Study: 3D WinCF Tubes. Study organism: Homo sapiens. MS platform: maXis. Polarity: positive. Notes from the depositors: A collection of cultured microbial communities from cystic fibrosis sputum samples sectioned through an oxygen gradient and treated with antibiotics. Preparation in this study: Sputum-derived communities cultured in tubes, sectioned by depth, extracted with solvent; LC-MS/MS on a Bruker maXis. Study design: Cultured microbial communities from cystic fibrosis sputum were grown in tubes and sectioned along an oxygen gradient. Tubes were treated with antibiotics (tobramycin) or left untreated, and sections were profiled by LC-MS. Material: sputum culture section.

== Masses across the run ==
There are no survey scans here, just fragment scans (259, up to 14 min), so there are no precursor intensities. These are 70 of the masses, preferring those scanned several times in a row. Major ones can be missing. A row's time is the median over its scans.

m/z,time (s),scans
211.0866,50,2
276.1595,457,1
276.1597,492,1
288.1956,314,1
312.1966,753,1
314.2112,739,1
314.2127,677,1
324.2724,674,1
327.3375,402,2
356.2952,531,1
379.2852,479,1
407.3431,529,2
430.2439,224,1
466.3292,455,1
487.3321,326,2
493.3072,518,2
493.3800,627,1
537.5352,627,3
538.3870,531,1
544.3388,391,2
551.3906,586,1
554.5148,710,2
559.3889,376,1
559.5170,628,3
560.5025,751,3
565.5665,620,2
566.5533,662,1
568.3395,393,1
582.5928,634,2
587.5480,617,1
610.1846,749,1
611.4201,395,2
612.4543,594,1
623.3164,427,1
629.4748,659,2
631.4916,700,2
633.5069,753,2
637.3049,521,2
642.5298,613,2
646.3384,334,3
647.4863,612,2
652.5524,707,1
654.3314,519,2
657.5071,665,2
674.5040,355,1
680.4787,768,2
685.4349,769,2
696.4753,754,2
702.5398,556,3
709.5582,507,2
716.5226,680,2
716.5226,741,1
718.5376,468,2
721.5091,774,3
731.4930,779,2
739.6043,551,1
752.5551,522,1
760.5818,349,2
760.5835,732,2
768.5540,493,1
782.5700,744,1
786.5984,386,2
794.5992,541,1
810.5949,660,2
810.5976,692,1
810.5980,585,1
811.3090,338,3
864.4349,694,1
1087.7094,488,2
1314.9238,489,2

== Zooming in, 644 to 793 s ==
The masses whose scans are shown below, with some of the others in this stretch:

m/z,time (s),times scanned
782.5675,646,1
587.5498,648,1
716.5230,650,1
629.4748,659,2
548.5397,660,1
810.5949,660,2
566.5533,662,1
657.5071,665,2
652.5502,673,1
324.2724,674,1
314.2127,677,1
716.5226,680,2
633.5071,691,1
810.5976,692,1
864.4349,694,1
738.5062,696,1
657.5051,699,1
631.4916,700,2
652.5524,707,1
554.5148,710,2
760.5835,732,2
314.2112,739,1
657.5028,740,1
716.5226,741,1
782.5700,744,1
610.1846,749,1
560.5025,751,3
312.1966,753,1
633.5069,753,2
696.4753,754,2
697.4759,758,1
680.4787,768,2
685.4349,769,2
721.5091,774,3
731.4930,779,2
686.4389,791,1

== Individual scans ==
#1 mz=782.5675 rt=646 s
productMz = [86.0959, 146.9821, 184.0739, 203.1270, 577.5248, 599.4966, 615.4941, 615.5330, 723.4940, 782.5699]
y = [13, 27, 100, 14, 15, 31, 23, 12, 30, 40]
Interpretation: Best ion formula, uncertain: C42H82NNaO8P+. Estimated probability 0.75. Class: Glycerophospholipids.
Peak formulas, by exact mass: m/z 782.5699 precursor | m/z 723.4940 C39H73NaO8P+ (C3H9N lost) | m/z 203.1270 C10H19O4+ | m/z 146.9821 C2H5NaO4P+ | m/z 86.0959 C5H12N+

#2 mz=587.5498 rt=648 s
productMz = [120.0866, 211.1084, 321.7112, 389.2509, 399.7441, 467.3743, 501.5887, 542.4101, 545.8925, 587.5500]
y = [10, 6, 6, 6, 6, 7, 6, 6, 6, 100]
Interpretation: Best ion formula, uncertain: C36H72N2NaO2+. Another ion of the same compound would help confirm this.

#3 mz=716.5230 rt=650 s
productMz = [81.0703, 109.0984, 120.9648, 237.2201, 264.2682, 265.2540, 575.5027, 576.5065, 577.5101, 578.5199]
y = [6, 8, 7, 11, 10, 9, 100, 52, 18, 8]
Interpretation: Level 3: PE 34:2 | C39H74NO8P | [M+H]+. Only the total of carbons and double bonds is known.
Peak formulas, by exact mass: m/z 576.5065 C33H71NO4P+ | m/z 575.5027 C37H67O4+ | m/z 265.2540 C18H33O+ | m/z 264.2682 C18H34N+ | m/z 237.2201 C16H29O+ | m/z 81.0703 C6H9+

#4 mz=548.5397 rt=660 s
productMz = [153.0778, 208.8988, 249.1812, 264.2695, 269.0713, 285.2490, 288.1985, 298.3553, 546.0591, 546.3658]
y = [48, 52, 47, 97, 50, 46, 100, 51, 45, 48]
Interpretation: ceramide; Cer 18:1;O2/18:0; C36H71NO3; [M+H-H2O]+.
Peak formulas, by exact mass: m/z 264.2695 C18H34N+

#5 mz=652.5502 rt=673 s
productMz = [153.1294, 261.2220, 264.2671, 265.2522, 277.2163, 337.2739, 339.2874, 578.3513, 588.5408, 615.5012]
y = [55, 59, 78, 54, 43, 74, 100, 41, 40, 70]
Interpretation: Best ion formula, uncertain: C39H74NO6+.

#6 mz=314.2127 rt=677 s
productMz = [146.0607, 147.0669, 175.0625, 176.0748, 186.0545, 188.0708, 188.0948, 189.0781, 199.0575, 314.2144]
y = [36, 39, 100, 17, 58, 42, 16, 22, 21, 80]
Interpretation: Ranked ion formulas (unconfirmed): C20H28NO2+ 0.50.

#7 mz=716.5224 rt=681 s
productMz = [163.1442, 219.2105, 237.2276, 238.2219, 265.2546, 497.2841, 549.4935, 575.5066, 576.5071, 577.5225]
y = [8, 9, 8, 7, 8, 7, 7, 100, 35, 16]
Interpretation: phosphatidylethanolamine; PE 34:2; C39H74NO8P; [M+H]+.
Peak formulas, by exact mass: m/z 219.2105 C16H27+

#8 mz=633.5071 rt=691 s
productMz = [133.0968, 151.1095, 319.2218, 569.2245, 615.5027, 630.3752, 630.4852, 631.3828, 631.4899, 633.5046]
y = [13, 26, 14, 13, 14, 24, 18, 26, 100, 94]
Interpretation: Best ion formula, uncertain: C34H69N2O8+. This scan alone may not settle the call.

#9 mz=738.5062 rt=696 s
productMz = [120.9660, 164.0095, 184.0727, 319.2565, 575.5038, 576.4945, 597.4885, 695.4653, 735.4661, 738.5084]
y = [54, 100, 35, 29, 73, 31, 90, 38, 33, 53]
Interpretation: Best ion formula, uncertain: C41H73NO8P+. Estimated probability 0.58. Class: Glycerophospholipids.
Peak formulas, by exact mass: m/z 738.5084 precursor | m/z 695.4653 C39H68O8P+ (C2H5N lost) | m/z 597.4885 C39H65O4+ | m/z 576.4945 C36H66NO4+ | m/z 575.5038 C37H67O4+ | m/z 164.0095 C4H7NO4P+

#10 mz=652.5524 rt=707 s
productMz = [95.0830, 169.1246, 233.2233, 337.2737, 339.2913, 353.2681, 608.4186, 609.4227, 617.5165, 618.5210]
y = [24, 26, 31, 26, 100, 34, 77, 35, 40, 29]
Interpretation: Best ion formula, uncertain: C39H74NO6+. This scan alone may not settle the call. Much of the strong signal is not assigned to this ion.

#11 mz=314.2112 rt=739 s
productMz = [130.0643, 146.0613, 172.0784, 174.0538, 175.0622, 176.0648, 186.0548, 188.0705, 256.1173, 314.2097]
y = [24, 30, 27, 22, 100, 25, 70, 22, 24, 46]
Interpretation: Likely formula C20H27NO2 ([M+H]+, ion C20H28NO2+).

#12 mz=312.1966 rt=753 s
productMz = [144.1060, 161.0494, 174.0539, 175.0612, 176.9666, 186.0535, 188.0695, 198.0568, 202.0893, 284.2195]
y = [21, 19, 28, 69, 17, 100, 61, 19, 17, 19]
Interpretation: Best ion formula, uncertain: C20H26NO2+. Estimated probability 0.63.
Peak formulas, by exact mass: m/z 188.0695 C11H10NO2+ | m/z 186.0535 C11H8NO2+ | m/z 174.0539 C10H8NO2+

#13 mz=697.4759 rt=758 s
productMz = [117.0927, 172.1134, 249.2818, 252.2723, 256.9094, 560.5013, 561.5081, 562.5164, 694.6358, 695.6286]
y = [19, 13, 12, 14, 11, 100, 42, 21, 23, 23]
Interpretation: Best ion formula, uncertain: C37H71NaO8P+. Another ion of the same compound would help confirm this.

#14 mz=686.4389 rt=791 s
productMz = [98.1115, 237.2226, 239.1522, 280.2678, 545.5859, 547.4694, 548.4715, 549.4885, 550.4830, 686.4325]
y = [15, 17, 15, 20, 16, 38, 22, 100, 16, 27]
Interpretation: A weak lead: PS 30:2, C36H66NO10P, [M+H-H2O]+. Estimated probability 0.51.
Peak formulas, by exact mass: m/z 686.4325 precursor | m/z 550.4830 C34H64NO4+ | m/z 549.4885 C35H65O4+ | m/z 547.4694 C35H63O4+ | m/z 237.2226 C16H29O+

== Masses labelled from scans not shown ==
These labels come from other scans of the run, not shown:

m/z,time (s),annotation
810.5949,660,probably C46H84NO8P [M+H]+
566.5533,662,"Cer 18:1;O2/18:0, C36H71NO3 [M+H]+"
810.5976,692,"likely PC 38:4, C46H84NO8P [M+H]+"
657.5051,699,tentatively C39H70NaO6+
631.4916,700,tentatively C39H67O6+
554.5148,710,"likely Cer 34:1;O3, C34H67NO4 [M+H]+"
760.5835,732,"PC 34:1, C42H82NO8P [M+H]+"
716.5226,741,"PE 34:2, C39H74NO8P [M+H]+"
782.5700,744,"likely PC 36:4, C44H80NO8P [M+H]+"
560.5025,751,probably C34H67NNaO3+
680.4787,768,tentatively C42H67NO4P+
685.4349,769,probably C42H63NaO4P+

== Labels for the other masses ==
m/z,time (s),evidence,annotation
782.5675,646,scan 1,tentatively C42H82NNaO8P+
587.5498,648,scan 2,tentatively C36H72N2NaO2+
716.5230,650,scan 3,"PE 34:2, C39H74NO8P [M+H]+"
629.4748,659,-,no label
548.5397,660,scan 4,"Cer 18:1;O2/18:0, C36H71NO3 [M+H-H2O]+"
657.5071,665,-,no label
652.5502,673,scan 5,tentatively C39H74NO6+
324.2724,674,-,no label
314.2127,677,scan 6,no label
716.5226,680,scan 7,"PE 34:2, C39H74NO8P [M+H]+"
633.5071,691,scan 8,tentatively C34H69N2O8+
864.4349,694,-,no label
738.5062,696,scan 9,tentatively C41H73NO8P+
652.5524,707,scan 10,tentatively C39H74NO6+ (the spectrum may be mixed)
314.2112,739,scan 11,probably C20H27NO2 [M+H]+
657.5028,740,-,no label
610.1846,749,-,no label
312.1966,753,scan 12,tentatively C20H26NO2+
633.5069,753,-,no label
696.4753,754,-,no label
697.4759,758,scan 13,tentatively C37H71NaO8P+
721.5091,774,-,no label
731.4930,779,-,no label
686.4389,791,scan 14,"tentatively PS 30:2, C36H66NO10P [M+H-H2O]+"